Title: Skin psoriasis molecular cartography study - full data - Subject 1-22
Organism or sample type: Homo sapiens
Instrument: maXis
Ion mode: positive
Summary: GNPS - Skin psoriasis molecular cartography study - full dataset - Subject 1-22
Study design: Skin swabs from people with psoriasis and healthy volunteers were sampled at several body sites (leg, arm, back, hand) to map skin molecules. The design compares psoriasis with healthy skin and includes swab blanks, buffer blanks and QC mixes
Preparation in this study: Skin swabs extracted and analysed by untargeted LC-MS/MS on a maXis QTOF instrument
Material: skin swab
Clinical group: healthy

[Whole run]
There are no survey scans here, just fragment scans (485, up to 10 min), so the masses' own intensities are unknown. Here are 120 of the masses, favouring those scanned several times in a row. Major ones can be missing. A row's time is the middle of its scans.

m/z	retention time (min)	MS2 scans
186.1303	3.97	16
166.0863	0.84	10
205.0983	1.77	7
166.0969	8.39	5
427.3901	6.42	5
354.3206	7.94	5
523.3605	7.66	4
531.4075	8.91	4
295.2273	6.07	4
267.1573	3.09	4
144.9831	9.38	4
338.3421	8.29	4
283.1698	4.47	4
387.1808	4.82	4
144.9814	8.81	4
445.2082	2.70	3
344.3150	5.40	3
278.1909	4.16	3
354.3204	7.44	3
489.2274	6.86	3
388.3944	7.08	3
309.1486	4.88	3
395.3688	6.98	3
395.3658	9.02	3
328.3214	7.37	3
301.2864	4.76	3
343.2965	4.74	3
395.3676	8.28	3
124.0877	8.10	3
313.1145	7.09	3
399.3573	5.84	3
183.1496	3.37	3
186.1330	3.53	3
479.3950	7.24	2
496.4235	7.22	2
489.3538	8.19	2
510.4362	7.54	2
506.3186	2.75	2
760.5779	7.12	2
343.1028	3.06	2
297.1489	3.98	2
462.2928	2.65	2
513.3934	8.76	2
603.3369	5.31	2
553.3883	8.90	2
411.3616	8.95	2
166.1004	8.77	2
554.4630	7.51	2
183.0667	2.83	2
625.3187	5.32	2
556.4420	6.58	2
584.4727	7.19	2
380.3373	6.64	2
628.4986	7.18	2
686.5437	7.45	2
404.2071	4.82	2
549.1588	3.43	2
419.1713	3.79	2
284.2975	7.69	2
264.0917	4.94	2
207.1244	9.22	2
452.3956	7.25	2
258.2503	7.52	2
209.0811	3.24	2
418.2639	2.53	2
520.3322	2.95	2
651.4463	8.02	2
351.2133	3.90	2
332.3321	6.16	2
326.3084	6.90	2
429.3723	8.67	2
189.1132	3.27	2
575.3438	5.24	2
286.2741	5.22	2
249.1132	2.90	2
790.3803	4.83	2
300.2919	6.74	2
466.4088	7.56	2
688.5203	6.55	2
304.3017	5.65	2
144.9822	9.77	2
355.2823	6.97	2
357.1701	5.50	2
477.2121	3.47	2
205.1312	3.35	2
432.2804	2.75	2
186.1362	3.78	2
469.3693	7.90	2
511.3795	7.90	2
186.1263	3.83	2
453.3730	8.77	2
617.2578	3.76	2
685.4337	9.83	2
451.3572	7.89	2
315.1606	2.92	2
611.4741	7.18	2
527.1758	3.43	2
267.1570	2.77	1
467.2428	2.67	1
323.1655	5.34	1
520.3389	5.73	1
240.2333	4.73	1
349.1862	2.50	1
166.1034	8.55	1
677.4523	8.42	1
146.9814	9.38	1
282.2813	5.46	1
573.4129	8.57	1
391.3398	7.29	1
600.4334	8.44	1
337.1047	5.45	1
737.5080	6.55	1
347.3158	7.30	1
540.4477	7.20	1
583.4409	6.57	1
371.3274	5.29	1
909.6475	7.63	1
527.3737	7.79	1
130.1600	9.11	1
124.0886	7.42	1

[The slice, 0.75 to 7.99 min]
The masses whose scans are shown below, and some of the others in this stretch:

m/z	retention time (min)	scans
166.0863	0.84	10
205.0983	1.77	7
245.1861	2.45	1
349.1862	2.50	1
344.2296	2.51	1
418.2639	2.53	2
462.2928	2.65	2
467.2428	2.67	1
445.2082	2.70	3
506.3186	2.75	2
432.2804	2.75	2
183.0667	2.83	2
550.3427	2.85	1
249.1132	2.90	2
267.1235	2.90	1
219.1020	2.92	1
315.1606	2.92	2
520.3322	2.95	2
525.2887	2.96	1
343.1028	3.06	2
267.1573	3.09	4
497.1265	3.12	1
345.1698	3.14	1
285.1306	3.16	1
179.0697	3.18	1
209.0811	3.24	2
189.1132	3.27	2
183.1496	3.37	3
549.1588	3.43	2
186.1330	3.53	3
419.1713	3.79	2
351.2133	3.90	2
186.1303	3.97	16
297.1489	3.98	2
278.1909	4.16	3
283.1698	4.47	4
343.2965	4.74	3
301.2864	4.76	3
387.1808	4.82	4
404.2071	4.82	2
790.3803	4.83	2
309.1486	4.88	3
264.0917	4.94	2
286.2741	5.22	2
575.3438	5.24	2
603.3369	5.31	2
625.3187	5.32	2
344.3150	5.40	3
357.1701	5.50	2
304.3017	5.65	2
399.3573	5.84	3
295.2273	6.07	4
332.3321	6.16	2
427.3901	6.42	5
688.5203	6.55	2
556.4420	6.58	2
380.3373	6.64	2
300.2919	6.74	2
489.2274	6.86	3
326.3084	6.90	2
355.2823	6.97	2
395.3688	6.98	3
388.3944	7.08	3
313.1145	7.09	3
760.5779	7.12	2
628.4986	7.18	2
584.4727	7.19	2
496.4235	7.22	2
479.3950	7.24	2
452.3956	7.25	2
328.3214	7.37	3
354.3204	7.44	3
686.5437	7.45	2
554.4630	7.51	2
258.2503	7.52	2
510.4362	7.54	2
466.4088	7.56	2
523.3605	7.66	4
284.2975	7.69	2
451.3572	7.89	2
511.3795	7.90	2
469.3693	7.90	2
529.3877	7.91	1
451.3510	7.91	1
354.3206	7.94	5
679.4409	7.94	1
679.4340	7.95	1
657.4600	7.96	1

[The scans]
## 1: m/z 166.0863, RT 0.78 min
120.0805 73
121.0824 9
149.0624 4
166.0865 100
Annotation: Phenylalanine, NC(Cc1ccccc1)C(=O)O; C9H11NO2, [M+H]+. No standard was run. A better scan would help confirm this.
Possible structures for C9H11NO2 [M+H]+ (probability):
- 91% Phenylalanine, NC(Cc1ccccc1)C(=O)O
- 9% none of these
Peak assignments:
- 166.0865 = C9H12NO2+ (precursor)
- 120.0805 = C8H10N+ phenylalanine immonium

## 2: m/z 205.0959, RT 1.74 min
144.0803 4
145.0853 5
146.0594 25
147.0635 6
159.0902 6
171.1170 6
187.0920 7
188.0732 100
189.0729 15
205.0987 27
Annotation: The ion is C11H13N2O2+. A better scan would help confirm this.

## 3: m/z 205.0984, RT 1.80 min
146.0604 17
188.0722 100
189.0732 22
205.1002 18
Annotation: The ion is C11H13N2O2+. A better scan would help confirm this.

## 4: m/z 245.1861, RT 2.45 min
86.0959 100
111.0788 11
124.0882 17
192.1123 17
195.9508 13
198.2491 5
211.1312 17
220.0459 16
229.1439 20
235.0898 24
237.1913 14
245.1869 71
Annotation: The ion is C12H25N2O3+. A better scan would help confirm this.

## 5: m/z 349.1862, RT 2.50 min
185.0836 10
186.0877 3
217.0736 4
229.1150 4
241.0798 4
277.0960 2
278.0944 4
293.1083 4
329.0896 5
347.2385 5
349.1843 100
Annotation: Tentative composition C18H23F2N4O+. A better scan would help confirm this.

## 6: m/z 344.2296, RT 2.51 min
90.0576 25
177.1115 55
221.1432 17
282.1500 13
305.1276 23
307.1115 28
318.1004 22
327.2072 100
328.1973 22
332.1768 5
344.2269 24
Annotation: Tentative composition C14H34NO8+. A better scan would help confirm this.

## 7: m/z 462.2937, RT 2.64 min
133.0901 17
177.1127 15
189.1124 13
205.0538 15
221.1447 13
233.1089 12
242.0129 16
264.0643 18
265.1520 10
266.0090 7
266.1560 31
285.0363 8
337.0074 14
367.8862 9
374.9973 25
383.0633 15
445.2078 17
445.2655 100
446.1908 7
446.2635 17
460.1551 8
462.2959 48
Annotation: Tentative composition C19H44NO11+. A better scan would help confirm this.

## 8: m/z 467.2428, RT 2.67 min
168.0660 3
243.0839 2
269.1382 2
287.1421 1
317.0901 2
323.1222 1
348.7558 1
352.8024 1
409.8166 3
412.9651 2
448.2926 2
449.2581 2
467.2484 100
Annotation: Tentative composition C19H40NaO11+. Another ion of the same compound would help confirm this.

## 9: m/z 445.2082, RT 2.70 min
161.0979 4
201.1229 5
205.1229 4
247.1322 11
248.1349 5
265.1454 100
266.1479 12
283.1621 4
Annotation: The ion is C21H33O10+. A better scan would help confirm this.

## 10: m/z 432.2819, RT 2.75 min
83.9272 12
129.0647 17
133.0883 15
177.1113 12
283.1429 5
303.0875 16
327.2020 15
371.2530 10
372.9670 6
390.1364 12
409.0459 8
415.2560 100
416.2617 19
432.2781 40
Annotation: Tentative composition C18H42NO10+. The call may need more than this one scan.
Possible structures for C18H38O10 [M+NH4]+ (probability):
- 48% Nonaethylene glycol, OCCOCCOCCOCCOCCOCCOCCOCCOCCO
- 52% none of these
Peak assignments:
- 432.2781 = C18H42NO10+ (precursor)
- 415.2560 = C18H39O10+ (loss of NH3)
- 327.2020 = C14H31O8+
- 177.1113 = C8H17O4+

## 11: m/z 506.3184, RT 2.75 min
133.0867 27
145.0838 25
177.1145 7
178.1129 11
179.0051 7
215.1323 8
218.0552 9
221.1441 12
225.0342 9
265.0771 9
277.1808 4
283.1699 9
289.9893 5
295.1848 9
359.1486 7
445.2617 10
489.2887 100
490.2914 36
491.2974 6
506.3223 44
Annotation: Likely formula C21H44O12 ([M+NH4]+, ion C21H48NO12+). A better scan would help confirm this.
Possible structures for C21H44O12 [M+NH4]+ (probability):
- 6% OCCOCCOCCOCCOCCOCC(O)COCCOCCOCCOCCO (in silico)
- 4% OCCOCCOCCOCCOCCOCCOCC(O)COCCOCCOCCO (in silico)
- 90% none of these
Peak assignments:
- 506.3223 = C21H48NO12+ (precursor)
- 489.2887 = C21H45O12+ (loss of NH3)
- 445.2617 = C19H41O11+ (loss of C2H7NO)
- 277.1808 = C17H25O3+
- 133.0867 = C6H13O3+

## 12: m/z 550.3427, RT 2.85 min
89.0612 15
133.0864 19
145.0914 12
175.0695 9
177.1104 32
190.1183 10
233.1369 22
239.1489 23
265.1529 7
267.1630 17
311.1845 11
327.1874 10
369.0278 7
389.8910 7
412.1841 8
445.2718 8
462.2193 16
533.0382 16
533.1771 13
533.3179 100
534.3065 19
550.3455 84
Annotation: Likely formula C23H48O13 ([M+NH4]+, ion C23H52NO13+). A better scan would help confirm this.
Possible structures for C23H48O13 [M+NH4]+ (probability):
- 7% OCCOCCOCCOCCOCCOCC(O)COCCOCCOCCOCCOCCO (in silico)
- 4% OCCOCCOCCOCCOCCOCCOCC(O)COCCOCCOCCOCCO (in silico)
- 89% none of these
Peak assignments:
- 550.3455 = C23H52NO13+ (precursor)
- 533.3179 = C23H49O13+ (loss of NH3)
- 267.1630 = C18H21NO+•
- 239.1489 = C10H23O6+
- 233.1369 = C11H21O5+
- 133.0864 = C6H13O3+

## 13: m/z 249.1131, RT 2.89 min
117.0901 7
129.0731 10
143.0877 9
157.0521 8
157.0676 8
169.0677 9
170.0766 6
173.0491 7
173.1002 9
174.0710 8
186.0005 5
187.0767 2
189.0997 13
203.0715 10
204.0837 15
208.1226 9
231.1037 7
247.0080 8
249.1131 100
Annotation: The ion is C14H17O4+. A better scan would help confirm this.

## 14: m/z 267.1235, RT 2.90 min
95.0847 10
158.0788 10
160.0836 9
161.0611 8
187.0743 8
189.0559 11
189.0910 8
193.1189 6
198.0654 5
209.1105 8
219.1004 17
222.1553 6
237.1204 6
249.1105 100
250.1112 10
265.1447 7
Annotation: Tentative composition C14H19O5+.
Peak assignments:
- 249.1105 = C14H17O4+ (loss of H2O)
- 219.1004 = C13H15O3+ (loss of CH4O2)
- 189.0910 = C12H13O2+ (loss of C2H6O3)
- 189.0559 = C11H9O3+
- 187.0743 = C12H11O2+
- 95.0847 = C7H11+

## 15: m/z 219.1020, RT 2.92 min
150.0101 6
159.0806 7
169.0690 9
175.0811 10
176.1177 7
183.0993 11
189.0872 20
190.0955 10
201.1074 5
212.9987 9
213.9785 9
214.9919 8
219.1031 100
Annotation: The ion is C13H15O3+. A better scan would help confirm this.

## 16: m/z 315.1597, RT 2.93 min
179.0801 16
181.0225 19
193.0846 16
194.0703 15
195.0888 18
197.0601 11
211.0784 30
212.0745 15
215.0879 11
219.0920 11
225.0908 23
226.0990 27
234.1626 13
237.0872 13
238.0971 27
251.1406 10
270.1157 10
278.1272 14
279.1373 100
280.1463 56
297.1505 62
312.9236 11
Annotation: Likely formula C19H22O4 ([M+H]+, ion C19H23O4+).
Peak assignments:
- 297.1505 = C19H21O3+ (loss of H2O)
- 280.1463 = C19H20O2+•
- 279.1373 = C19H19O2+ (loss of 2 H2O)
- 238.0971 = C16H14O2+•
- 226.0990 = C15H14O2+•
- 225.0908 = C15H13O2+ (loss of C4H10O2)
- 197.0601 = C13H9O2+
- 193.0846 = C11H13O3+

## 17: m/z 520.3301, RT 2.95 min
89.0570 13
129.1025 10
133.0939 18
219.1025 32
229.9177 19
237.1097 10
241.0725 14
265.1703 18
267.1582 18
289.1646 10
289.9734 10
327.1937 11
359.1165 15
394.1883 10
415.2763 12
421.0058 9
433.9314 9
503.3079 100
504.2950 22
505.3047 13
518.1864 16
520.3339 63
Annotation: Tentative composition C22H50NO12+. A better scan would help confirm this.

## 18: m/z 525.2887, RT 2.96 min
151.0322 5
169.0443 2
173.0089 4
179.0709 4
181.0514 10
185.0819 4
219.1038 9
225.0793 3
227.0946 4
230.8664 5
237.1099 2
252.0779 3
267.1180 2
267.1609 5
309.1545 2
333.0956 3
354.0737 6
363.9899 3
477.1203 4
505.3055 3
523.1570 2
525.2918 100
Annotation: The ion is C22H46NaO12+. Another ion of the same compound would help confirm this.

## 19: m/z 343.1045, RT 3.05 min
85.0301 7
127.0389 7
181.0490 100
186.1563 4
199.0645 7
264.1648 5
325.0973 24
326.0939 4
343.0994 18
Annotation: The ion is C15H19O9+. A better scan would help confirm this.
Possible structures for C15H20O10 [M+H-H2O]+ (probability):
- 25% COc1cc(C(=O)OCC2OC(O)C(O)C(O)C2O)cc(OC)c1O
- 5% Benzoic acid + 1O, 2MeO, O-Hex, COc1cc(C(=O)OC2OC(CO)C(O)C(O)C2O)cc(OC)c1O
- 70% none of these
Peak assignments:
- 343.0994 = C15H19O9+ (precursor)
- 181.0490 = C9H9O4+
- 127.0389 = C6H7O3+

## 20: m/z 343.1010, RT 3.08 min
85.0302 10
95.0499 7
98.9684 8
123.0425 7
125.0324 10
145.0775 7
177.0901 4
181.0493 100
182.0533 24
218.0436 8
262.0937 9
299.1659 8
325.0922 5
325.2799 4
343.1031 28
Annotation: The ion is C15H19O9+. A better scan would help confirm this.
Possible structures for C15H20O10 [M+H-H2O]+ (probability):
- 27% COc1cc(C(=O)OCC2OC(O)C(O)C(O)C2O)cc(OC)c1O
- 6% Benzoic acid + 1O, 2MeO, O-Hex, COc1cc(C(=O)OC2OC(CO)C(O)C(O)C2O)cc(OC)c1O
- 67% none of these
Peak assignments:
- 343.1031 = C15H19O9+ (precursor)
- 325.0922 = C15H17O8+ (loss of H2O)
- 181.0493 = C9H9O4+
- 177.0901 = C11H13O2+
- 95.0499 = C6H7O+

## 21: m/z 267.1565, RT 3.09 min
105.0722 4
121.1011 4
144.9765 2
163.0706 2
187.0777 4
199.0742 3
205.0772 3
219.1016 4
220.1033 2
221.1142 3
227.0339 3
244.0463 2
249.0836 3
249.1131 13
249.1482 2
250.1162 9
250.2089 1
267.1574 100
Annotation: The ion is C15H23O4+. A better scan would help confirm this.

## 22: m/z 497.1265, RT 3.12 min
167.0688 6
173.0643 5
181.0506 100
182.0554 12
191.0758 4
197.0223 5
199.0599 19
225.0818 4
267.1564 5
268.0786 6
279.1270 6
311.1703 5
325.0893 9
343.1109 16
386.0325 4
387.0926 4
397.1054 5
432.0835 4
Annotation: Tentative composition C22H25O13+.
Possible structures for C22H24O13 [M+H]+ (probability):
- 4% COc1cc(C(=O)OCC2OC(OC(=O)c3ccc(O)c(O)c3)C(O)C(O)C2O)cc(OC)c1O (in silico)
- 3% COc1cc(C(=O)OCC2OC(Oc3ccc(O)c(C(=O)O)c3)C(O)C(O)C2O)cc(OC)c1O
- 3% COc1cc(C(=O)OCC2OC(Oc3cc(C(=O)O)ccc3O)C(O)C(O)C2O)cc(OC)c1O
- 90% none of these
Peak assignments:
- 387.0926 = C16H19O11+
- 325.0893 = C15H17O8+
- 199.0599 = C9H11O5+
- 181.0506 = C9H9O4+
- 167.0688 = C9H11O3+

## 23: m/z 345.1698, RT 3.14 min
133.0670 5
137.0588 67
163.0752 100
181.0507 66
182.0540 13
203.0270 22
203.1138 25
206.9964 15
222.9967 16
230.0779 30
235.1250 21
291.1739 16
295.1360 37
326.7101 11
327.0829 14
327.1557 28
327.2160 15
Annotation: Likely formula C20H24O5 ([M+H]+, ion C20H25O5+).

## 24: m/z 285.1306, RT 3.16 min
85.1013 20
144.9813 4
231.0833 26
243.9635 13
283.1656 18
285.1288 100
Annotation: Tentative composition C12H22NaO6+.
Peak assignments:
- 285.1288 = C12H22NaO6+ (precursor)
- 231.0833 = C8H16NaO6+ (loss of C4H6)
- 85.1013 = C6H13+

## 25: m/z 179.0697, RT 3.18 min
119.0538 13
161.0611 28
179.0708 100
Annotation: Tentative composition C10H11O3+. A better scan would help confirm this.

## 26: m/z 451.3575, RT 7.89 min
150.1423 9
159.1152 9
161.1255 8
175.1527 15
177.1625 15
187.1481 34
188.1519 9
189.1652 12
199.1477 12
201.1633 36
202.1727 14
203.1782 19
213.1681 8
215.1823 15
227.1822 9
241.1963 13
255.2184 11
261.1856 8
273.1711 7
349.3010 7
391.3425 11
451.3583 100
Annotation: Tentative composition C31H47O2+.

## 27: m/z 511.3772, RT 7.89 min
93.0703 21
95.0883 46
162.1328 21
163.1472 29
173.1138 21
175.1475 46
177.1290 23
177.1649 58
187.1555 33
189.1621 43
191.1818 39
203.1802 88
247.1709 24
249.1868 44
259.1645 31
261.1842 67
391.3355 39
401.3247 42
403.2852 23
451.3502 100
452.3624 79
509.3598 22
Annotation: Tentative composition C33H51O4+.
Peak assignments:
- 452.3624 = C31H48O2+•
- 403.2852 = C25H39O4+
- 391.3355 = C29H43+
- 261.1842 = C17H25O2+
- 247.1709 = C16H23O2+
- 203.1802 = C15H23+
- 189.1621 = C14H21+
- 177.1649 = C13H21+
- 175.1475 = C13H19+
- 163.1472 = C12H19+
- 93.0703 = C7H9+

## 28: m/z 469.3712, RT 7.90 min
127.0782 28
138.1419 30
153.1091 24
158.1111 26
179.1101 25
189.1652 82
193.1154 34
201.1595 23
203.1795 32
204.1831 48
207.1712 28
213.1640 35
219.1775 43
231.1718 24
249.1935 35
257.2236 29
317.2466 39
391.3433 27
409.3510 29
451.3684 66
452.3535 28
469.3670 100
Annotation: The ion is C31H49O3+. A better scan would help confirm this. Some main peaks are unassigned, so the spectrum may be mixed.

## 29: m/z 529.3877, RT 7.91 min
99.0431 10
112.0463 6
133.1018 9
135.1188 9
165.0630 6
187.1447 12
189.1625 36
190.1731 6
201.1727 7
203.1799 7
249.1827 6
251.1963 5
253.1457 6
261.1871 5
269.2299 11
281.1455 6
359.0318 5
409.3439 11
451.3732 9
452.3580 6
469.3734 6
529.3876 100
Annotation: Tentative composition C33H53O5+.

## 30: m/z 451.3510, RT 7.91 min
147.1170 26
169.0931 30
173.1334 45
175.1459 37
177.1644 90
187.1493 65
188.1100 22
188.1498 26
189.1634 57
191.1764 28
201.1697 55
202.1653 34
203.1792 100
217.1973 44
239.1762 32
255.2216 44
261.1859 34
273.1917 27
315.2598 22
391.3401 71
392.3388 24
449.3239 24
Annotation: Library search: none. No formula scored well. Low-mass fragments fit 173.1334 C13H17+, 147.1170 C11H15+.

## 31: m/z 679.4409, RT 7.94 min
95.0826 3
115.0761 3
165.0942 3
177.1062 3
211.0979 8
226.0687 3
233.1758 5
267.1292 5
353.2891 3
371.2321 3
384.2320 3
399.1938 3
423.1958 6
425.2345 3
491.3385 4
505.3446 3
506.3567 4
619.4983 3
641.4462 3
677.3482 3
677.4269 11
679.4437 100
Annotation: The ion is C36H64NaO10+. A better scan would help confirm this.

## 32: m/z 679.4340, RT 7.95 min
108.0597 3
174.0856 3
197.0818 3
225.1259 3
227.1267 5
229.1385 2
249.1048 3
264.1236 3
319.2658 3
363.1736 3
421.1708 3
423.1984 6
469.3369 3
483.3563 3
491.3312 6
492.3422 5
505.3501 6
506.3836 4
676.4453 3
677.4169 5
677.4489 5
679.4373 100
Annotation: The ion is C36H64NaO10+. A better scan would help confirm this.

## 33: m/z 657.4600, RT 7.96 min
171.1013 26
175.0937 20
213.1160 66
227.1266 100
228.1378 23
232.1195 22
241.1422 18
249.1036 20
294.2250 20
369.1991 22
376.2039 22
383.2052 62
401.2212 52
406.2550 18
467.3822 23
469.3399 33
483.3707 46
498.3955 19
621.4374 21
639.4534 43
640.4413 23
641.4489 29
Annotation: Tentative composition C36H65O10+. A better scan would help confirm this.

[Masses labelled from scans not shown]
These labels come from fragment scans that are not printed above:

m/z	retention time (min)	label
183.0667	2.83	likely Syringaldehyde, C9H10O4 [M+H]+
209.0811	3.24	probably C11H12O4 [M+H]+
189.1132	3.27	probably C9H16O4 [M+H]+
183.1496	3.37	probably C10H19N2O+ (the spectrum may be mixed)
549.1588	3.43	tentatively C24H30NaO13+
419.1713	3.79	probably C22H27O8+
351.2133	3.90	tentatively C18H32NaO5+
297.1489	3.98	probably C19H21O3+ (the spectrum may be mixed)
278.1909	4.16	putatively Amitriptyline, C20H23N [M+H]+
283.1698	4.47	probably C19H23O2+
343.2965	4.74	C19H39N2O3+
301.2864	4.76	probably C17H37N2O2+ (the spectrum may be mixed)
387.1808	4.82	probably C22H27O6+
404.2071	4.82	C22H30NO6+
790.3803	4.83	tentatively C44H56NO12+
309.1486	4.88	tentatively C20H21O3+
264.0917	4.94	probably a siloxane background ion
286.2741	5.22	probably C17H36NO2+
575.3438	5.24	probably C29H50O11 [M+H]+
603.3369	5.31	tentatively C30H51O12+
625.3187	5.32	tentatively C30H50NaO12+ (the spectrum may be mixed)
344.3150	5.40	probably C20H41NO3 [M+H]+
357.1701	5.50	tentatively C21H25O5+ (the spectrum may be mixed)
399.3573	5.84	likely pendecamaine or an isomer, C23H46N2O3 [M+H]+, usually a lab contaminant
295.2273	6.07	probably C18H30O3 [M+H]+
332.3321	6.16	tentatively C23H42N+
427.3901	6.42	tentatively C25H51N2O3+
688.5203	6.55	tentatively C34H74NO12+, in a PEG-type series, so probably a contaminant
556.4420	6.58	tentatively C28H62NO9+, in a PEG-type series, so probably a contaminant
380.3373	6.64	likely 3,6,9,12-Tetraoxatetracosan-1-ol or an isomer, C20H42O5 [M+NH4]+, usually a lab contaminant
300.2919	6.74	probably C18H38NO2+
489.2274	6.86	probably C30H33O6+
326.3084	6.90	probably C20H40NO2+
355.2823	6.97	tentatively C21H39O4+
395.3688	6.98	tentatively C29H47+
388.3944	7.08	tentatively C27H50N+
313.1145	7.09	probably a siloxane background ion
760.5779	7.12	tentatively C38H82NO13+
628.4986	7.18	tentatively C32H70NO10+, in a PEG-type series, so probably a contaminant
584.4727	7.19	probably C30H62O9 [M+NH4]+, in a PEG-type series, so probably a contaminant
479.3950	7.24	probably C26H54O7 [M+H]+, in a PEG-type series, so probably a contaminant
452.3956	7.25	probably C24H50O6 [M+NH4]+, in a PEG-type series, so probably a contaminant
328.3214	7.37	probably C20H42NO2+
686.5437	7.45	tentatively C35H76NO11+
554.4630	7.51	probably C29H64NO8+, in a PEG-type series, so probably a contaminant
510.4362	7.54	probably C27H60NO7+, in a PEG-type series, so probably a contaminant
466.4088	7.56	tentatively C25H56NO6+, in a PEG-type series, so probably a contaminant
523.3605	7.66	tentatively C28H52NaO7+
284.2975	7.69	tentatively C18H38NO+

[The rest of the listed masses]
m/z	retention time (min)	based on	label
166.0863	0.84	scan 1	likely Phenylalanine, C9H11NO2 [M+H]+
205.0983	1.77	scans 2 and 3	probably C11H13N2O2+
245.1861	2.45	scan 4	probably C12H25N2O3+
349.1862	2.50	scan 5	tentatively C18H23F2N4O+
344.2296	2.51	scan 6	tentatively C14H34NO8+
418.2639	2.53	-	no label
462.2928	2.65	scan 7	tentatively C19H44NO11+
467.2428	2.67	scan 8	tentatively C19H40NaO11+
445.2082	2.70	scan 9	probably C21H33O10+
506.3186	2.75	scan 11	probably C21H44O12 [M+NH4]+
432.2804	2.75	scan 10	tentatively C18H42NO10+
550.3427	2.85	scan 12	probably C23H48O13 [M+NH4]+
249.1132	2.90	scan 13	probably C14H17O4+
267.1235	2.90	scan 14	tentatively C14H19O5+
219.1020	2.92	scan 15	probably C13H15O3+
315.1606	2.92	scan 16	probably C19H22O4 [M+H]+
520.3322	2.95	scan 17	tentatively C22H50NO12+
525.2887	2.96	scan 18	probably C22H46NaO12+
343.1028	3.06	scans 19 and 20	probably C15H19O9+
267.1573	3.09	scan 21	probably C15H23O4+
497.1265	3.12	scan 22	tentatively C22H25O13+
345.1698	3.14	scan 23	probably C20H24O5 [M+H]+
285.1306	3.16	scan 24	tentatively C12H22NaO6+
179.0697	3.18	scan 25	tentatively C10H11O3+
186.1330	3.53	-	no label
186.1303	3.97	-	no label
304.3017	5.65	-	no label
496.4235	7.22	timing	probably [M+NH4]+ of the molecule that gives 479.3950 (C26H54O7), in a PEG-type series, so probably a contaminant
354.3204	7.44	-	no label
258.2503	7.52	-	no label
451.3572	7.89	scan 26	tentatively C31H47O2+
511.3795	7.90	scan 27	tentatively C33H51O4+
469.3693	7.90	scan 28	probably C31H49O3+ (the spectrum may be mixed)
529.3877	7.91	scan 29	tentatively C33H53O5+
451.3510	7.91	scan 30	no label
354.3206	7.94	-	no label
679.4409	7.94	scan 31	probably C36H64NaO10+
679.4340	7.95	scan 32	probably C36H64NaO10+
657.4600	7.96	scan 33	tentatively C36H65O10+

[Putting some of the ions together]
- At 7.24 min, 2 masses probably come from one molecule, C26H54O7, in a PEG-type series, so probably a contaminant: 479.3950 [M+H]+ and 496.4235 [M+NH4]+.